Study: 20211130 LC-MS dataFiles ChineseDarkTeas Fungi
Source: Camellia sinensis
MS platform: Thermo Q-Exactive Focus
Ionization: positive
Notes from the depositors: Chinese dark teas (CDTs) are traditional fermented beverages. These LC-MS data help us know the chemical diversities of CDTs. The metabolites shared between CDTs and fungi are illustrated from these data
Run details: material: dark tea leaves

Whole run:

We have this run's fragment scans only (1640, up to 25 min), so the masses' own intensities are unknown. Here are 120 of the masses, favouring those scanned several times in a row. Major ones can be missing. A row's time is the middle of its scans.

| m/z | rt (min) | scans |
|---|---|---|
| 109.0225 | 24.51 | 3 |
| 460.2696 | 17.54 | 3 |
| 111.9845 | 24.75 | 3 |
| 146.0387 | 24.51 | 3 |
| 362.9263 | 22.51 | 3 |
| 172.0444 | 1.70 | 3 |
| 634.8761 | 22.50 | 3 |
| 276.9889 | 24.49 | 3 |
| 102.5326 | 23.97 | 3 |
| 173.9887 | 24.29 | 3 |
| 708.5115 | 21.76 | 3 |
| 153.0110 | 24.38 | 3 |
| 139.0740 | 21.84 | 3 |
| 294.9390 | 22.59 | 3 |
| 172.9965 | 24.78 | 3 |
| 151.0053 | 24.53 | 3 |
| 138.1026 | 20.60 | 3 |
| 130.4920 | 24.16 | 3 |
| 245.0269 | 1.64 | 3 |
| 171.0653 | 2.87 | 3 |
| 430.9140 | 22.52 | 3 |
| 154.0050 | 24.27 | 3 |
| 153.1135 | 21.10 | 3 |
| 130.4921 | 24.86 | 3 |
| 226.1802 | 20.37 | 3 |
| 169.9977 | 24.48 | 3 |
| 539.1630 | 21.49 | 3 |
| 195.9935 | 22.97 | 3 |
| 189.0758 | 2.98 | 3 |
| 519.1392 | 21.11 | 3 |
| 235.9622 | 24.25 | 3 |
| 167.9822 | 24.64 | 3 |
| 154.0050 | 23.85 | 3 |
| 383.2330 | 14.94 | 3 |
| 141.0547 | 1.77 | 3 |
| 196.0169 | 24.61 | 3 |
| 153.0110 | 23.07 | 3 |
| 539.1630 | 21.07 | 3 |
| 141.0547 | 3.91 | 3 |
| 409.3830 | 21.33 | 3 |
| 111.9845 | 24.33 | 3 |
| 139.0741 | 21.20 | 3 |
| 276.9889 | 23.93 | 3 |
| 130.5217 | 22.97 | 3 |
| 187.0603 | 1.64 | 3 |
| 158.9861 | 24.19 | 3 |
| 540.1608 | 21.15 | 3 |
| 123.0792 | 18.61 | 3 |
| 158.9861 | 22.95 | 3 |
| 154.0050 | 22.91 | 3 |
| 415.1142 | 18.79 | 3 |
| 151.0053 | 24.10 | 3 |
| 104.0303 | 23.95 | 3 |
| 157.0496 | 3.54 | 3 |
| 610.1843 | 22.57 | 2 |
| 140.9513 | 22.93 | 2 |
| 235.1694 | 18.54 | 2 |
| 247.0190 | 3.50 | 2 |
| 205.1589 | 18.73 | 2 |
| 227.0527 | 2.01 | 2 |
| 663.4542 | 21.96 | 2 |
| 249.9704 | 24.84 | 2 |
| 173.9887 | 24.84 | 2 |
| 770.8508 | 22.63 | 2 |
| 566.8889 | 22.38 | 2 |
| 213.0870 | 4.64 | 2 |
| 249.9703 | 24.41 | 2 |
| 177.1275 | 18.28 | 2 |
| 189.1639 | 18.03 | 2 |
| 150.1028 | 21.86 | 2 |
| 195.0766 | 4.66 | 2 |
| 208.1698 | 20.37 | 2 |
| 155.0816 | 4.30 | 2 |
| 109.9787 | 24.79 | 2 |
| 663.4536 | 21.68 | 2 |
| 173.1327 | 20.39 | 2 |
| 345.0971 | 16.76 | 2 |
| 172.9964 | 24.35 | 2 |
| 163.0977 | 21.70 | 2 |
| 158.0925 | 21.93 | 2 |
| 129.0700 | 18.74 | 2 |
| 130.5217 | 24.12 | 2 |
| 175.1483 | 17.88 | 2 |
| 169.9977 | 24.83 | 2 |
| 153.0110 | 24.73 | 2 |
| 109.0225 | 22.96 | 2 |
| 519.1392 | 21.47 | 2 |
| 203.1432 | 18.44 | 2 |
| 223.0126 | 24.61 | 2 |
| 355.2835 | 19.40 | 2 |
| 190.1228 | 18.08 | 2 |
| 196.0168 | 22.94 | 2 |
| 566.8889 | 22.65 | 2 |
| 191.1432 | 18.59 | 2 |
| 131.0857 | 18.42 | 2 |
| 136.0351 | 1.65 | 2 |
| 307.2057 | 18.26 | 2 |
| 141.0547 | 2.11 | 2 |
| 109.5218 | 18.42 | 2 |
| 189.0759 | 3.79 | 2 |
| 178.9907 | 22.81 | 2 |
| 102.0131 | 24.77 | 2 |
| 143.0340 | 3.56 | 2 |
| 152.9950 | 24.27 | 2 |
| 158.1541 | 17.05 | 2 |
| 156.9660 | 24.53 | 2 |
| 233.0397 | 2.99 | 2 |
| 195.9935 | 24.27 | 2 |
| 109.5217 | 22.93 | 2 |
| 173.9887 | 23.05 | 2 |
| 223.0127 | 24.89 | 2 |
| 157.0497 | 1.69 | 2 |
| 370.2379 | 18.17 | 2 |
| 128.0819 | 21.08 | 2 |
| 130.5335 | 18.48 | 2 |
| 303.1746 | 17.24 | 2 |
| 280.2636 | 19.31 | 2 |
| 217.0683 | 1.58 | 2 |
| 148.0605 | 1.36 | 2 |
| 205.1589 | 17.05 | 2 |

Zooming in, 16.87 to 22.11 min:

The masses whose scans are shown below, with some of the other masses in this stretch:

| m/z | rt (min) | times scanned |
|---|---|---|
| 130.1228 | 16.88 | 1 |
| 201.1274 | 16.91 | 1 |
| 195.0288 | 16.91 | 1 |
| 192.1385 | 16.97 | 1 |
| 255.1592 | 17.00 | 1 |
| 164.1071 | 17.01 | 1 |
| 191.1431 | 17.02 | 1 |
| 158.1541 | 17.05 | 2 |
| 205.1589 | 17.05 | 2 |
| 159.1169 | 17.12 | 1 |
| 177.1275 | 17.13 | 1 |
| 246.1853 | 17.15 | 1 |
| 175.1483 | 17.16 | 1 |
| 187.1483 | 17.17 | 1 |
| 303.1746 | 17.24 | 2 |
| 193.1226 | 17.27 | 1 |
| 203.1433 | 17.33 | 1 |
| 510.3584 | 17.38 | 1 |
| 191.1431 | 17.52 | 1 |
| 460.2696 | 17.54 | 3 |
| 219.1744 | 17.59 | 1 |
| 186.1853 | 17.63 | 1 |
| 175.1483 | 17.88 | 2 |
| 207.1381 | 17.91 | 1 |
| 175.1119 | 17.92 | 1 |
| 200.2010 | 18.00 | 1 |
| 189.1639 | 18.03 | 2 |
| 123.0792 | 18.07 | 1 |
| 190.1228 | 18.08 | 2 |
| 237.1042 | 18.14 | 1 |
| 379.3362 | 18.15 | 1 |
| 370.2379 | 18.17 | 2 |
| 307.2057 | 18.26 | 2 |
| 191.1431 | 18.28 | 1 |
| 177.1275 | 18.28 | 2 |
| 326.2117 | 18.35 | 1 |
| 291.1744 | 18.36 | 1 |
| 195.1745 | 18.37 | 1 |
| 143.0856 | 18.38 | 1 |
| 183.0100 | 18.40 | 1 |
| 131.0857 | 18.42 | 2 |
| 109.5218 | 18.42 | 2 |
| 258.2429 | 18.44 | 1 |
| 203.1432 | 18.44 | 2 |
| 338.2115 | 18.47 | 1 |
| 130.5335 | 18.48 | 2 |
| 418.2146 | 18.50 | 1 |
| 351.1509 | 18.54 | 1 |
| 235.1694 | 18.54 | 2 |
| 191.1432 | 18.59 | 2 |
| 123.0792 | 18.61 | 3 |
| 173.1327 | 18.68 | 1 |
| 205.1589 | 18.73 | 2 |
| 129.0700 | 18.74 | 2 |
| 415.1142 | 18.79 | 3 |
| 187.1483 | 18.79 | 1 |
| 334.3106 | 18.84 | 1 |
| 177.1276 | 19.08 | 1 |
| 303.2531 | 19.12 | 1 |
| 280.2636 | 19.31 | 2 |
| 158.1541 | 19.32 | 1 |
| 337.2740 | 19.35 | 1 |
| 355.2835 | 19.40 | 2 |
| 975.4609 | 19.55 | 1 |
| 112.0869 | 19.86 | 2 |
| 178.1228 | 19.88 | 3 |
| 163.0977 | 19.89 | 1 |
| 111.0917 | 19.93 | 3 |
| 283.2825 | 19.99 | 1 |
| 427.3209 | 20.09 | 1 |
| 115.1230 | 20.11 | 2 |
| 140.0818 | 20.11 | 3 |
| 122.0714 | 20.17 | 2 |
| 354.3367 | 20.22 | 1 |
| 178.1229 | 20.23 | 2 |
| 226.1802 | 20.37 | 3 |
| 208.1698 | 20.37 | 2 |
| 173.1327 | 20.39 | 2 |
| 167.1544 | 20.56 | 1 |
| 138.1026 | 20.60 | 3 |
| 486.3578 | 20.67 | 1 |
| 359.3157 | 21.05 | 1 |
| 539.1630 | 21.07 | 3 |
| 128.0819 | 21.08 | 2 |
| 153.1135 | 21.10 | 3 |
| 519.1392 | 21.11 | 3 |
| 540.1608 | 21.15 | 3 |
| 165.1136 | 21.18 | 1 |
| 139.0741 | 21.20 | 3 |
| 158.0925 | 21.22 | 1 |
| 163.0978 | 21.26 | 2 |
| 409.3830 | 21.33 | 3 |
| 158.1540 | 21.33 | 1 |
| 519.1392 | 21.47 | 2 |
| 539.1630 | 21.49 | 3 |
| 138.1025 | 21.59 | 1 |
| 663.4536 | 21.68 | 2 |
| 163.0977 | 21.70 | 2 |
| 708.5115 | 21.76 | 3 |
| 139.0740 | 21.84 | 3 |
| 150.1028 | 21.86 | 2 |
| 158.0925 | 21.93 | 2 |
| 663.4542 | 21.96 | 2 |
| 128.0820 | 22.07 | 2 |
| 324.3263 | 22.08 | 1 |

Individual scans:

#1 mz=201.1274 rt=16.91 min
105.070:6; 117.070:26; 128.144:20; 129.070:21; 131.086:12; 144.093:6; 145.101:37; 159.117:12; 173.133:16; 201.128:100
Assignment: The ion is C14H17O+. Confidence 0.99.
Assigned peaks: m/z 201.128 C14H17O+ (precursor); m/z 173.133 C13H17+ (loss of CO); m/z 159.117 C12H15+ (loss of C2H2O); m/z 145.101 C11H13+ (loss of C3H4O); m/z 144.093 C11H12+•; m/z 131.086 C10H11+ (loss of C4H6O); m/z 129.070 C10H9+ (loss of C4H8O); m/z 117.070 C9H9+ (loss of C5H8O); m/z 105.070 C8H9+ (loss of C6H8O)

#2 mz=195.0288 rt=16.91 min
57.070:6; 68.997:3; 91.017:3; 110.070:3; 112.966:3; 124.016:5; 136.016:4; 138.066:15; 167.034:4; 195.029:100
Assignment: Tentative composition C9H7O5+.

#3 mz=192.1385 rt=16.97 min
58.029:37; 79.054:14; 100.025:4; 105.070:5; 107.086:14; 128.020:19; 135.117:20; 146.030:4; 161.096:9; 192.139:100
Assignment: Likely formula C12H17NO ([M+H]+, ion C12H18NO+). Confidence 0.97. Class: Benzene and substituted derivatives.
Assigned peaks: m/z 192.139 C12H18NO+ (precursor); m/z 161.096 C11H13O+ (loss of CH5N); m/z 135.117 C10H15+ (loss of C2H3NO); m/z 107.086 C8H11+ (loss of C4H7NO); m/z 105.070 C8H9+ (loss of C4H9NO); m/z 79.054 C6H7+ (loss of C6H11NO); m/z 58.029 C2H4NO+ (loss of C10H14)
Possible structures for C12H17NO [M+H]+ (probability): 3,4-diethyl-N-methylbenzamide, CCc1ccc(C(=O)NC)cc1CC: 8%; 3,5-diethyl-N-methylbenzamide, CCc1cc(CC)cc(C(=O)NC)c1: 6%; not listed: 86%

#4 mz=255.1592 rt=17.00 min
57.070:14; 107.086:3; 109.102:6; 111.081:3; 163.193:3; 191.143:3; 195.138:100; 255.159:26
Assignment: Likely formula C14H22O4 ([M+H]+, ion C14H23O4+). Confidence 0.86.
Assigned peaks: m/z 255.159 C14H23O4+ (precursor); m/z 195.138 C12H19O2+ (loss of C2H4O2); m/z 109.102 C8H13+ (loss of C6H10O4); m/z 57.070 C4H9+ (loss of C10H14O4)

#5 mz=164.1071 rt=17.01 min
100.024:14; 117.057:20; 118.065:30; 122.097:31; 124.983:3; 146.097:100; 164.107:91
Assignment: Likely formula C10H13NO ([M+H]+, ion C10H14NO+). Confidence 0.98.
Assigned peaks: m/z 164.107 C10H14NO+ (precursor); m/z 146.097 C10H12N+ (loss of H2O); m/z 122.097 C8H12N+ (loss of C2H2O); m/z 118.065 C8H8N+ (loss of C2H6O); m/z 117.057 C8H7N+•

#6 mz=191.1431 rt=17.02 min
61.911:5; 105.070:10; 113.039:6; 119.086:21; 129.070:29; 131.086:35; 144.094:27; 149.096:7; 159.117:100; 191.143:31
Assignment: The ion is C13H19O+. Confidence 1.00.
Assigned peaks: m/z 191.143 C13H19O+ (precursor); m/z 159.117 C12H15+ (loss of CH4O); m/z 149.096 C10H13O+ (loss of C3H6); m/z 144.094 C11H12+•; m/z 131.086 C10H11+ (loss of C3H8O); m/z 129.070 C10H9+; m/z 119.086 C9H11+ (loss of C4H8O); m/z 105.070 C8H9+ (loss of C5H10O)

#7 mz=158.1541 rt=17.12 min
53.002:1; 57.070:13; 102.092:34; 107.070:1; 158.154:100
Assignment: Likely formula C9H19NO ([M+H]+, ion C9H20NO+). Confidence 0.92.
Assigned peaks: m/z 158.154 C9H20NO+ (precursor); m/z 102.092 C5H12NO+ (loss of C4H8); m/z 57.070 C4H9+ (loss of C5H11NO)

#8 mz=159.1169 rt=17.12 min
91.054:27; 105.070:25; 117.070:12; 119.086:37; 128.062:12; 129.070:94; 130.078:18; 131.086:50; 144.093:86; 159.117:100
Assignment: The ion is C12H15+. Confidence 1.00.
Assigned peaks: m/z 159.117 C12H15+ (precursor); m/z 144.093 C11H12+•; m/z 131.086 C10H11+ (loss of C2H4); m/z 130.078 C10H10+•; m/z 129.070 C10H9+ (loss of C2H6); m/z 119.086 C9H11+ (loss of C3H4); m/z 117.070 C9H9+ (loss of C3H6); m/z 105.070 C8H9+ (loss of C4H6); m/z 91.054 C7H7+ (loss of C5H8)

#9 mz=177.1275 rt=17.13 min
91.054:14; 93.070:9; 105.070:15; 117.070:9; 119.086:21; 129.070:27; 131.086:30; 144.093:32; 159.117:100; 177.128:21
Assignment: Likely formula C12H16O ([M+H]+, ion C12H17O+). Confidence 0.72.
Assigned peaks: m/z 177.128 C12H17O+ (precursor); m/z 159.117 C12H15+ (loss of H2O); m/z 144.093 C11H12+•; m/z 131.086 C10H11+ (loss of C2H6O); m/z 129.070 C10H9+; m/z 119.086 C9H11+ (loss of C3H6O); m/z 117.070 C9H9+ (loss of C3H8O); m/z 105.070 C8H9+ (loss of C4H8O); m/z 93.070 C7H9+ (loss of C5H8O); m/z 91.054 C7H7+ (loss of C5H10O)

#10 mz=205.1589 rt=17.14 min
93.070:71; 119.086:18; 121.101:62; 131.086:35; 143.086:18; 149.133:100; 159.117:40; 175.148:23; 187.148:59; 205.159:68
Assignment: The ion is C14H21O+. Confidence 1.00.
Assigned peaks: m/z 205.159 C14H21O+ (precursor); m/z 187.148 C14H19+ (loss of H2O); m/z 175.148 C13H19+ (loss of CH2O); m/z 159.117 C12H15+ (loss of C2H6O); m/z 149.133 C11H17+ (loss of C3H4O); m/z 143.086 C11H11+; m/z 131.086 C10H11+ (loss of C4H10O); m/z 121.101 C9H13+ (loss of C5H8O); m/z 119.086 C9H11+ (loss of C5H10O); m/z 93.070 C7H9+ (loss of C7H12O)

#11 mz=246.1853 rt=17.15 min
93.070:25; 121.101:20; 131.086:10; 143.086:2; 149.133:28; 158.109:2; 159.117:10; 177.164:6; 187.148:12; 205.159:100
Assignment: The ion is C16H24NO+. Confidence 0.93.
Assigned peaks: m/z 205.159 C14H21O+ (loss of C2H3N); m/z 187.148 C14H19+ (loss of C2H5NO); m/z 177.164 C13H21+ (loss of C3H3NO); m/z 159.117 C12H15+ (loss of C4H9NO); m/z 149.133 C11H17+ (loss of C5H7NO); m/z 131.086 C10H11+ (loss of C6H13NO); m/z 121.101 C9H13+ (loss of C7H11NO); m/z 93.070 C7H9+ (loss of C9H15NO)

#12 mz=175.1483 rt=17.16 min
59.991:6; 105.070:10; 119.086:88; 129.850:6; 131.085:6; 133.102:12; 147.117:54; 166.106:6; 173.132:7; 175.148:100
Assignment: The ion is C13H19+. Confidence 1.00.
Assigned peaks: m/z 175.148 C13H19+ (precursor); m/z 147.117 C11H15+ (loss of C2H4); m/z 133.102 C10H13+ (loss of C3H6); m/z 131.085 C10H11+ (loss of C3H8); m/z 119.086 C9H11+ (loss of C4H8); m/z 105.070 C8H9+ (loss of C5H10)

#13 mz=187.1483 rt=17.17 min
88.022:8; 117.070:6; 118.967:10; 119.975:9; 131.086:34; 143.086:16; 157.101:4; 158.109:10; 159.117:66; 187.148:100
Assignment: The ion is C14H19+. Confidence 0.99.
Assigned peaks: m/z 187.148 C14H19+ (precursor); m/z 159.117 C12H15+ (loss of C2H4); m/z 158.109 C12H14+•; m/z 157.101 C12H13+ (loss of C2H6); m/z 143.086 C11H11+ (loss of C3H8); m/z 131.086 C10H11+ (loss of C4H8); m/z 117.070 C9H9+ (loss of C5H10)

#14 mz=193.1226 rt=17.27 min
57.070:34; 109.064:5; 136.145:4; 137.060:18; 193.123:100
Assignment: Likely formula C12H16O2 ([M+H]+, ion C12H17O2+). Confidence 0.97. Class: Benzene and substituted derivatives.
Assigned peaks: m/z 193.123 C12H17O2+ (precursor); m/z 137.060 C8H9O2+ (loss of C4H8); m/z 109.064 C7H9O+ (loss of C5H8O); m/z 57.070 C4H9+ (loss of C8H8O2)
Possible structures for C12H16O2 [M+H]+ (probability): 3-tert-butyl-4-methoxybenzaldehyde, COc1ccc(C=O)cc1C(C)(C)C: 10%; 5-tert-butyl-2-methoxybenzaldehyde, COc1ccc(C(C)(C)C)cc1C=O: 5%; not listed: 85%

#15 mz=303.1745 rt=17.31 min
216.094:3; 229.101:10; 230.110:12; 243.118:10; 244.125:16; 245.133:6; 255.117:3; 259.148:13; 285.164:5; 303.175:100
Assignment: The ion is C22H23O+. Confidence 0.98.
Assigned peaks: m/z 303.175 C22H23O+ (precursor); m/z 285.164 C22H21+ (loss of H2O); m/z 259.148 C20H19+ (loss of C2H4O); m/z 255.117 C20H15+; m/z 245.133 C19H17+ (loss of C3H6O); m/z 244.125 C19H16+•; m/z 243.118 C19H15+ (loss of C3H8O); m/z 230.110 C18H14+•; m/z 229.101 C18H13+ (loss of C4H10O); m/z 216.094 C17H12+•

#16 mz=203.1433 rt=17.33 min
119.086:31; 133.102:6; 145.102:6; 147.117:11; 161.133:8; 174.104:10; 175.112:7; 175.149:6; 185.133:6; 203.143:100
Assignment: The ion is C14H19O+. Confidence 1.00.
Assigned peaks: m/z 203.143 C14H19O+ (precursor); m/z 185.133 C14H17+ (loss of H2O); m/z 175.149 C13H19+ (loss of CO); m/z 175.112 C12H15O+ (loss of C2H4); m/z 174.104 C12H14O+•; m/z 161.133 C12H17+ (loss of C2H2O); m/z 147.117 C11H15+ (loss of C3H4O); m/z 145.102 C11H13+ (loss of C3H6O); m/z 133.102 C10H13+ (loss of C4H6O); m/z 119.086 C9H11+ (loss of C5H8O)

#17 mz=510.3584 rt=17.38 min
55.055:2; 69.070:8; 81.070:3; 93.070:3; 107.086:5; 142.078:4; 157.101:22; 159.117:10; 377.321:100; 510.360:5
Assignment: Tentative composition C32H48NO4+. Confidence 0.88.
Assigned peaks: m/z 510.360 C32H48NO4+ (precursor); m/z 377.321 C28H41+ (loss of C4H7NO4); m/z 159.117 C12H15+; m/z 157.101 C12H13+; m/z 107.086 C8H11+; m/z 69.070 C5H9+

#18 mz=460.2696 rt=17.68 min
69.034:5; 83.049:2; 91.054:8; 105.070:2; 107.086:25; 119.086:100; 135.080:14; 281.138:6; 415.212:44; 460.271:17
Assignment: The ion is best explained as C26H38NO6+.
Assigned peaks: m/z 460.271 C26H38NO6+ (precursor); m/z 415.212 C24H31O6+ (loss of C2H7N); m/z 281.138 C15H21O5+ (loss of C11H17NO); m/z 135.080 C9H11O+; m/z 119.086 C9H11+; m/z 107.086 C8H11+; m/z 91.054 C7H7+; m/z 69.034 C4H5O+

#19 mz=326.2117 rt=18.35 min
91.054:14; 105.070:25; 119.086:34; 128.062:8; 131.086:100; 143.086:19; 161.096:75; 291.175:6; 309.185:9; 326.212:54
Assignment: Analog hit: a known compound | Cc1ccc(CCCC(=O)c2ccc(CCC(C)(N)CO)n2C)cc1 | [M+H]+ | delta -17.0265 | -H3N. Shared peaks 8, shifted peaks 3. Ion formula C21H28NO2+. The formula is firmer than the structure.
Assigned peaks: m/z 326.212 C21H28NO2+ (precursor); m/z 309.185 C21H25O2+ (loss of NH3); m/z 291.175 C21H23O+ (loss of H2O + NH3); m/z 161.096 C11H13O+ (loss of C10H15NO); m/z 143.086 C11H11+ (loss of C10H17NO2); m/z 131.086 C10H11+ (loss of C11H17NO2); m/z 119.086 C9H11+; m/z 105.070 C8H9+; m/z 91.054 C7H7+

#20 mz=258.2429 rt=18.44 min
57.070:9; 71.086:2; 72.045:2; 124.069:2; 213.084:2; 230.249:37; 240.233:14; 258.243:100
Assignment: Likely formula C15H31NO2 ([M+H]+, ion C15H32NO2+). Confidence 0.91.
Assigned peaks: m/z 258.243 C15H32NO2+ (precursor); m/z 240.233 C15H30NO+ (loss of H2O); m/z 230.249 C14H32NO+ (loss of CO); m/z 72.045 C3H6NO+ (loss of C12H26O); m/z 71.086 C5H11+ (loss of C10H21NO2); m/z 57.070 C4H9+
Possible structures for C15H31NO2 [M+H]+ (probability): CCCCCCCCCCCCN(C=O)CCO (in silico): 20%; not listed: 80%

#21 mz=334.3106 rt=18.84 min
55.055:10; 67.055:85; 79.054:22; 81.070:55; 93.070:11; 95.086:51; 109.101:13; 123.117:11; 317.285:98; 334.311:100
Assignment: The ion is C22H40NO+. Confidence 1.00.
Assigned peaks: m/z 334.311 C22H40NO+ (precursor); m/z 317.285 C22H37O+ (loss of NH3); m/z 123.117 C9H15+; m/z 109.101 C8H13+; m/z 95.086 C7H11+; m/z 93.070 C7H9+; m/z 81.070 C6H9+; m/z 79.054 C6H7+; m/z 67.055 C5H7+; m/z 55.055 C4H7+

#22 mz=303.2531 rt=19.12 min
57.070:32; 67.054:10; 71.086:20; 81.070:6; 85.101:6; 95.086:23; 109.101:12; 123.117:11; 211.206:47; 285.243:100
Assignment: [M+H]+ of MG 14:0, C17H34O4; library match, given at the level the spectrum supports. Branching and the place of the chain on the backbone are not determined.
Assigned peaks: m/z 285.243 C17H33O3+ (loss of H2O); m/z 211.206 C14H27O+ (loss of C3H8O3); m/z 123.117 C9H15+; m/z 109.101 C8H13+; m/z 95.086 C7H11+; m/z 85.101 C6H13+; m/z 81.070 C6H9+; m/z 71.086 C5H11+; m/z 67.054 C5H7+; m/z 57.070 C4H9+

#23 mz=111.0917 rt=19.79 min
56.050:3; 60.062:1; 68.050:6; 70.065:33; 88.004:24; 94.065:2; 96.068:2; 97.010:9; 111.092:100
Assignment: The ion is C6H11N2+. Confidence 1.00.
Assigned peaks: m/z 111.092 C6H11N2+ (precursor); m/z 94.065 C6H8N+ (loss of NH3); m/z 70.065 C4H8N+ (loss of C2H3N); m/z 68.050 C4H6N+ (loss of C2H5N); m/z 56.050 C3H6N+ (loss of C3H5N)

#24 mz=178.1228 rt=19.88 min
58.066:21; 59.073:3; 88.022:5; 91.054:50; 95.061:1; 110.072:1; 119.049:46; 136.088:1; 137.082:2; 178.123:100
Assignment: The ion is C11H16NO+. Confidence 1.00.
Assigned peaks: m/z 178.123 C11H16NO+ (precursor); m/z 119.049 C8H7O+ (loss of C3H9N); m/z 91.054 C7H7+ (loss of C4H9NO); m/z 58.066 C3H8N+ (loss of C8H8O)
Possible structures for C11H16NO [M]+ (probability): trimethyl(phenacyl)azanium, C[N+](C)(C)CC(=O)c1ccccc1: 45%; (4-formylphenyl)methyl-trimethylazanium, C[N+](C)(C)Cc1ccc(C=O)cc1: 7%; trimethyl-(2-oxo-1-phenylethyl)azanium, C[N+](C)(C)C(C=O)c1ccccc1: 4%; not listed: 44%

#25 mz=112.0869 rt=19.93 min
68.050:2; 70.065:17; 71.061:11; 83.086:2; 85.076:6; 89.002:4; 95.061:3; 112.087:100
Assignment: The ion is C5H10N3+. Confidence 1.00.
Assigned peaks: m/z 112.087 C5H10N3+ (precursor); m/z 95.061 C5H7N2+ (loss of NH3); m/z 85.076 C4H9N2+ (loss of HCN); m/z 71.061 C3H7N2+ (loss of C2H3N); m/z 70.065 C4H8N+ (loss of CH2N2); m/z 68.050 C4H6N+ (loss of CH4N2)

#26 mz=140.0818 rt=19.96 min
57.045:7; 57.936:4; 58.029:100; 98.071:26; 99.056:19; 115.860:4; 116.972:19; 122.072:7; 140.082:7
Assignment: The ion is C6H10N3O+. Confidence 1.00.
Assigned peaks: m/z 140.082 C6H10N3O+ (precursor); m/z 122.072 C6H8N3+ (loss of H2O); m/z 99.056 C4H7N2O+ (loss of C2H3N); m/z 98.071 C4H8N3+ (loss of C2H2O); m/z 58.029 C2H4NO+ (loss of C4H6N2); m/z 57.045 C2H5N2+ (loss of C4H5NO)

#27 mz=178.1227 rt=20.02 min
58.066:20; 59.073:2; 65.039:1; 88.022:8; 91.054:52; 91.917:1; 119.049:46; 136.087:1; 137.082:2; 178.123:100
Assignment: The ion is C11H16NO+. Confidence 1.00.
Assigned peaks: m/z 178.123 C11H16NO+ (precursor); m/z 119.049 C8H7O+ (loss of C3H9N); m/z 91.054 C7H7+ (loss of C4H9NO); m/z 58.066 C3H8N+ (loss of C8H8O)
Possible structures for C11H16NO [M]+ (probability): trimethyl(phenacyl)azanium, C[N+](C)(C)CC(=O)c1ccccc1: 45%; (4-formylphenyl)methyl-trimethylazanium, C[N+](C)(C)Cc1ccc(C=O)cc1: 7%; trimethyl-(2-oxo-1-phenylethyl)azanium, C[N+](C)(C)C(C=O)c1ccccc1: 4%; not listed: 44%

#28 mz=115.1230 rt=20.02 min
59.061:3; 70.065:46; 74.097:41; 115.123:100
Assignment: The ion is C6H15N2+. Confidence 1.00. Class: Organonitrogen compounds.
Assigned peaks: m/z 115.123 C6H15N2+ (precursor); m/z 74.097 C4H12N+ (loss of C2H3N); m/z 70.065 C4H8N+ (loss of C2H7N); m/z 59.061 C2H7N2+ (loss of C4H8)

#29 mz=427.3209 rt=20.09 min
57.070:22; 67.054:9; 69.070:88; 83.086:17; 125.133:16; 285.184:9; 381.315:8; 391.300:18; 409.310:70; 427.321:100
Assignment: The ion is C28H43O3+. Confidence 1.00. Class: Steroids and steroid derivatives.
Assigned peaks: m/z 427.321 C28H43O3+ (precursor); m/z 409.310 C28H41O2+ (loss of H2O); m/z 391.300 C28H39O+ (loss of 2 H2O); m/z 381.315 C27H41O+ (loss of CH2O2); m/z 125.133 C9H17+; m/z 83.086 C6H11+; m/z 69.070 C5H9+; m/z 67.054 C5H7+; m/z 57.070 C4H9+

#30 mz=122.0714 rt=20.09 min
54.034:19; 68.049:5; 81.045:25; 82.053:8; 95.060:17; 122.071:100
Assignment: The ion is C6H8N3+. Confidence 1.00.
Assigned peaks: m/z 122.071 C6H8N3+ (precursor); m/z 95.060 C5H7N2+ (loss of HCN); m/z 81.045 C4H5N2+ (loss of C2H3N); m/z 68.049 C4H6N+ (loss of C2H2N2); m/z 54.034 C3H4N+ (loss of C3H4N2)

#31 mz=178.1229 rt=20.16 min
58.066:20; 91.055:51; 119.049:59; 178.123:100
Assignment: The ion is C11H16NO+. Confidence 1.00. Class: Benzene and substituted derivatives.
Assigned peaks: m/z 178.123 C11H16NO+ (precursor); m/z 119.049 C8H7O+ (loss of C3H9N); m/z 91.055 C7H7+ (loss of C4H9NO); m/z 58.066 C3H8N+ (loss of C8H8O)
Possible structures for C11H16NO [M]+ (probability): (3-formylphenyl)methyl-trimethylazanium, C[N+](C)(C)Cc1cccc(C=O)c1: 34%; (2-formylphenyl)methyl-trimethylazanium, C[N+](C)(C)Cc1ccccc1C=O: 27%; trimethyl(phenacyl)azanium, C[N+](C)(C)CC(=O)c1ccccc1: 16%; (4-formylphenyl)methyl-trimethylazanium, C[N+](C)(C)Cc1ccc(C=O)cc1: 4%; not listed: 19%

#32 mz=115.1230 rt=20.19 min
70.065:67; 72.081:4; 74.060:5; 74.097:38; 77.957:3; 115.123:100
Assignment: The ion is C6H15N2+. Confidence 1.00.
Assigned peaks: m/z 115.123 C6H15N2+ (precursor); m/z 74.097 C4H12N+ (loss of C2H3N); m/z 72.081 C4H10N+ (loss of C2H5N); m/z 70.065 C4H8N+ (loss of C2H7N)

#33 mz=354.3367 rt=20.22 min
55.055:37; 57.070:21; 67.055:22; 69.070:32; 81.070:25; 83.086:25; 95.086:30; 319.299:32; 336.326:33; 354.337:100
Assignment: The ion is C22H44NO2+. Confidence 0.99.
Assigned peaks: m/z 354.337 C22H44NO2+ (precursor); m/z 319.299 C22H39O+ (loss of H2O + NH3); m/z 95.086 C7H11+; m/z 83.086 C6H11+; m/z 81.070 C6H9+; m/z 69.070 C5H9+; m/z 67.055 C5H7+; m/z 57.070 C4H9+; m/z 55.055 C4H7+

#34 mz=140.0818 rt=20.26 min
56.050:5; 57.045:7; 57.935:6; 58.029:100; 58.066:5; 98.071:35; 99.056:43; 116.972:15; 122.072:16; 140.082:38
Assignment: The ion is C6H10N3O+. Confidence 1.00.
Assigned peaks: m/z 140.082 C6H10N3O+ (precursor); m/z 122.072 C6H8N3+ (loss of H2O); m/z 99.056 C4H7N2O+ (loss of C2H3N); m/z 98.071 C4H8N3+ (loss of C2H2O); m/z 58.066 C3H8N+ (loss of C3H2N2O); m/z 58.029 C2H4NO+ (loss of C4H6N2); m/z 57.045 C2H5N2+ (loss of C4H5NO); m/z 56.050 C3H6N+ (loss of C3H4N2O)

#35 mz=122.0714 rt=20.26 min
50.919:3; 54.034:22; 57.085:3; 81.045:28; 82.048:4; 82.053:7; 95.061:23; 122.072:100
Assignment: The ion is C6H8N3+. Confidence 1.00.
Assigned peaks: m/z 122.072 C6H8N3+ (precursor); m/z 95.061 C5H7N2+ (loss of HCN); m/z 81.045 C4H5N2+ (loss of C2H3N); m/z 54.034 C3H4N+ (loss of C3H4N2)

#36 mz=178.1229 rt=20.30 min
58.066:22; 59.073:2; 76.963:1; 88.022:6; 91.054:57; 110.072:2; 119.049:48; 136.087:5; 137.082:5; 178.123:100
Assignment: The ion is C11H16NO+. Confidence 1.00.
Assigned peaks: m/z 178.123 C11H16NO+ (precursor); m/z 119.049 C8H7O+ (loss of C3H9N); m/z 91.054 C7H7+ (loss of C4H9NO); m/z 58.066 C3H8N+ (loss of C8H8O)
Possible structures for C11H16NO [M]+ (probability): trimethyl(phenacyl)azanium, C[N+](C)(C)CC(=O)c1ccccc1: 45%; (4-formylphenyl)methyl-trimethylazanium, C[N+](C)(C)Cc1ccc(C=O)cc1: 7%; trimethyl-(2-oxo-1-phenylethyl)azanium, C[N+](C)(C)C(C=O)c1ccccc1: 4%; not listed: 44%

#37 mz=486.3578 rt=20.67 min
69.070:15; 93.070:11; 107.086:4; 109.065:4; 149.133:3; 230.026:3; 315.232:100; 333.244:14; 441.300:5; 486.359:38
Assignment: The ion is C30H48NO4+. Confidence 0.94.
Assigned peaks: m/z 486.359 C30H48NO4+ (precursor); m/z 441.300 C28H41O4+ (loss of C2H7N); m/z 333.244 C21H33O3+ (loss of C9H15NO); m/z 315.232 C21H31O2+ (loss of C9H17NO2); m/z 107.086 C8H11+; m/z 93.070 C7H9+; m/z 69.070 C5H9+

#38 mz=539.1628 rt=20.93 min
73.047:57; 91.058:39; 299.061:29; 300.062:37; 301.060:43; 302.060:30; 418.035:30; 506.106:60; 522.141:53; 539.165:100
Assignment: Not annotated.

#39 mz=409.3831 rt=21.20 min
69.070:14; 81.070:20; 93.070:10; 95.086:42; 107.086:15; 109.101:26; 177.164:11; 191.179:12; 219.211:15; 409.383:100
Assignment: The ion is C30H49+. Confidence 1.00.
Assigned peaks: m/z 409.383 C30H49+ (precursor); m/z 219.211 C16H27+ (loss of C14H22); m/z 191.179 C14H23+; m/z 177.164 C13H21+; m/z 109.101 C8H13+; m/z 107.086 C8H11+; m/z 95.086 C7H11+; m/z 93.070 C7H9+; m/z 81.070 C6H9+; m/z 69.070 C5H9+

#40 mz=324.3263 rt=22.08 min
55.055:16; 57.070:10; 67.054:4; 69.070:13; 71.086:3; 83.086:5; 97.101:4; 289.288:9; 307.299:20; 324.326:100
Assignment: The ion is C21H42NO+. Confidence 0.99.
Assigned peaks: m/z 324.326 C21H42NO+ (precursor); m/z 307.299 C21H39O+ (loss of NH3); m/z 97.101 C7H13+; m/z 83.086 C6H11+; m/z 71.086 C5H11+; m/z 69.070 C5H9+; m/z 67.054 C5H7+; m/z 57.070 C4H9+; m/z 55.055 C4H7+

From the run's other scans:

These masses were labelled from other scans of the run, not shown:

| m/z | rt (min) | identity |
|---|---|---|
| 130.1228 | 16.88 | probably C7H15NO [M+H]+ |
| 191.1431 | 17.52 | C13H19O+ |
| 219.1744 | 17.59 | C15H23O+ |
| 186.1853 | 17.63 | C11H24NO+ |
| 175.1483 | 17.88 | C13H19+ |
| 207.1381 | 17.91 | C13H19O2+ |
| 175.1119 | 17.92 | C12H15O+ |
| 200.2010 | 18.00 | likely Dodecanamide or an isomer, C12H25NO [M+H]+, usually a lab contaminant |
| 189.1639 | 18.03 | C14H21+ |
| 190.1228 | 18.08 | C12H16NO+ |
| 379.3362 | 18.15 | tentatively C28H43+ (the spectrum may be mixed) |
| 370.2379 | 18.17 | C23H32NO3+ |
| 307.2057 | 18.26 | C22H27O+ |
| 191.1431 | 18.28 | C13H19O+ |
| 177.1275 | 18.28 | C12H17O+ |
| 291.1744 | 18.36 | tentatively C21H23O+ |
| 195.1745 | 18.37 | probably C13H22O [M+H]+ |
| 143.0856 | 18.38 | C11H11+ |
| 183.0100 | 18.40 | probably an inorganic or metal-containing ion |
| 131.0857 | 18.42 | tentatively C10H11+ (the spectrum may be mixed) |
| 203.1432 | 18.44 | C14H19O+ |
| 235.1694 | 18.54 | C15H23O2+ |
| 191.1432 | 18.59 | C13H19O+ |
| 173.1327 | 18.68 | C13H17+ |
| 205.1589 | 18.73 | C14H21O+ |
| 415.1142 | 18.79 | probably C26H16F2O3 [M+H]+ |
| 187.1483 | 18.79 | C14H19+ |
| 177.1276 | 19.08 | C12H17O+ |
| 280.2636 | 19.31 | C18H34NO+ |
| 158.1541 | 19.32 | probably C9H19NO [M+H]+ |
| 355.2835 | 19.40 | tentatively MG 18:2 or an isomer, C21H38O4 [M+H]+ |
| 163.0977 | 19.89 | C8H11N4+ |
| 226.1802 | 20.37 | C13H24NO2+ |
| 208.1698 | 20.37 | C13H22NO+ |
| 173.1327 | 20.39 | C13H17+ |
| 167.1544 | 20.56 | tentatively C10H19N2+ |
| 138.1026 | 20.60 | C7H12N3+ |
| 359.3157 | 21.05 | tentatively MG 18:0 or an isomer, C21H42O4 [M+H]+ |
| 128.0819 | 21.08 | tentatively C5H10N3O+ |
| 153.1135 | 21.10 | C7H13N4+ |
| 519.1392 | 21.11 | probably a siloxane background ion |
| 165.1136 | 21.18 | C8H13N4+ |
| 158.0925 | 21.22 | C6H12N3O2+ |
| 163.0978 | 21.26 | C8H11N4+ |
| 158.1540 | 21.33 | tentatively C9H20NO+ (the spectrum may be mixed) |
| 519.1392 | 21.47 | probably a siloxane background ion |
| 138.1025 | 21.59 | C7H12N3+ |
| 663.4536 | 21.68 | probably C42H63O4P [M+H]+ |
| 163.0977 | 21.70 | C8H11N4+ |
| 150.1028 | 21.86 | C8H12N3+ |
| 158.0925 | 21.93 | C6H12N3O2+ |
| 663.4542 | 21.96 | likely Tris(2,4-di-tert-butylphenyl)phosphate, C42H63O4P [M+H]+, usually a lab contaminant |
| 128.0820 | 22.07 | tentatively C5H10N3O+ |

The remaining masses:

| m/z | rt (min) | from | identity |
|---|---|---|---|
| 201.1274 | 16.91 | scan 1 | C14H17O+ |
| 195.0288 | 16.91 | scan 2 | tentatively C9H7O5+ |
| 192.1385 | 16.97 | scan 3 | probably C12H17NO [M+H]+ |
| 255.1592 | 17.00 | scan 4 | probably C14H22O4 [M+H]+ |
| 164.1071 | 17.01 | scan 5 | probably C10H13NO [M+H]+ |
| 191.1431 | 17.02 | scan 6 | C13H19O+ |
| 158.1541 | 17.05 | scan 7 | probably C9H19NO [M+H]+ |
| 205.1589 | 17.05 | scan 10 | C14H21O+ |
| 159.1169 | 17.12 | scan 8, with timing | probably [M+H-H2O]+ of the molecule that gives 177.1275 (C12H16O) |
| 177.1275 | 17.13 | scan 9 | probably C12H16O [M+H]+ |
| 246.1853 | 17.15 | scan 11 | C16H24NO+ |
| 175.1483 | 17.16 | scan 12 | C13H19+ |
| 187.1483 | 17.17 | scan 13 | C14H19+ |
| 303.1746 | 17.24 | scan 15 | C22H23O+ |
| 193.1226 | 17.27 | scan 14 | probably C12H16O2 [M+H]+ |
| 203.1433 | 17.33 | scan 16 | C14H19O+ |
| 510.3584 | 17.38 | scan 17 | tentatively C32H48NO4+ |
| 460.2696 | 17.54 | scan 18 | C26H38NO6+ |
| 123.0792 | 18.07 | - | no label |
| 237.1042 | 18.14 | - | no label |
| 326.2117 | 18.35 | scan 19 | C21H28NO2+ |
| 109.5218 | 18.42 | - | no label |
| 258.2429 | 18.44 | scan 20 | probably C15H31NO2 [M+H]+ |
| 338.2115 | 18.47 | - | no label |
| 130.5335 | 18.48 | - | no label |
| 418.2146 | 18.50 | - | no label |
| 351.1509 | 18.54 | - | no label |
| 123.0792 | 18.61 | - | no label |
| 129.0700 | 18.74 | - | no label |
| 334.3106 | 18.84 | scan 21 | C22H40NO+ |
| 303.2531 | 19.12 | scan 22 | putatively MG 14:0, C17H34O4 [M+H]+ |
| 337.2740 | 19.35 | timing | probably [M+H-H2O]+ of the molecule that gives 355.2835 (tentatively MG 18:2 or an isomer) |
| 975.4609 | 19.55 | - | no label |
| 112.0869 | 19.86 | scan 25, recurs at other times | C5H10N3+ (perhaps background, or a peak's tail) |
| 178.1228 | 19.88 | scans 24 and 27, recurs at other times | C11H16NO+ (perhaps background, or a peak's tail) |
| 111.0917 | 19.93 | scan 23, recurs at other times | C6H11N2+ (perhaps background, or a peak's tail) |
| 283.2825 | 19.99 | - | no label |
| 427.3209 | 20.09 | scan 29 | C28H43O3+ |
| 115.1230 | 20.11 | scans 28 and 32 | C6H15N2+ |
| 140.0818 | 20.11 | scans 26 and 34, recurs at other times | C6H10N3O+ (perhaps background, or a peak's tail) |
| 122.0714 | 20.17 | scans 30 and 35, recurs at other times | C6H8N3+ (perhaps background, or a peak's tail) |
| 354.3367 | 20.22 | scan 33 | C22H44NO2+ |
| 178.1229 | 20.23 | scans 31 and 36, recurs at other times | C11H16NO+ (perhaps background, or a peak's tail) |
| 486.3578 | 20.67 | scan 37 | C30H48NO4+ |
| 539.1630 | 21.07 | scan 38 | no label |
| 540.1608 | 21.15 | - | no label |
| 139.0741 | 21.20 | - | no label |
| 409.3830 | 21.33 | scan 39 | C30H49+ |
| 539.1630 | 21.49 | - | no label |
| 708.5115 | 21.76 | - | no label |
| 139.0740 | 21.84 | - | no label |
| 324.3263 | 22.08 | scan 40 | C21H42NO+ |

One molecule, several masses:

- At 17.13 min, 2 masses probably come from one molecule, C12H16O: 177.1275 [M+H]+ and 159.1169 [M+H-H2O]+.
- At 19.40 min, 2 masses probably come from one molecule, tentatively MG 18:2 or an isomer (C21H38O4): 355.2835 [M+H]+ and 337.2740 [M+H-H2O]+.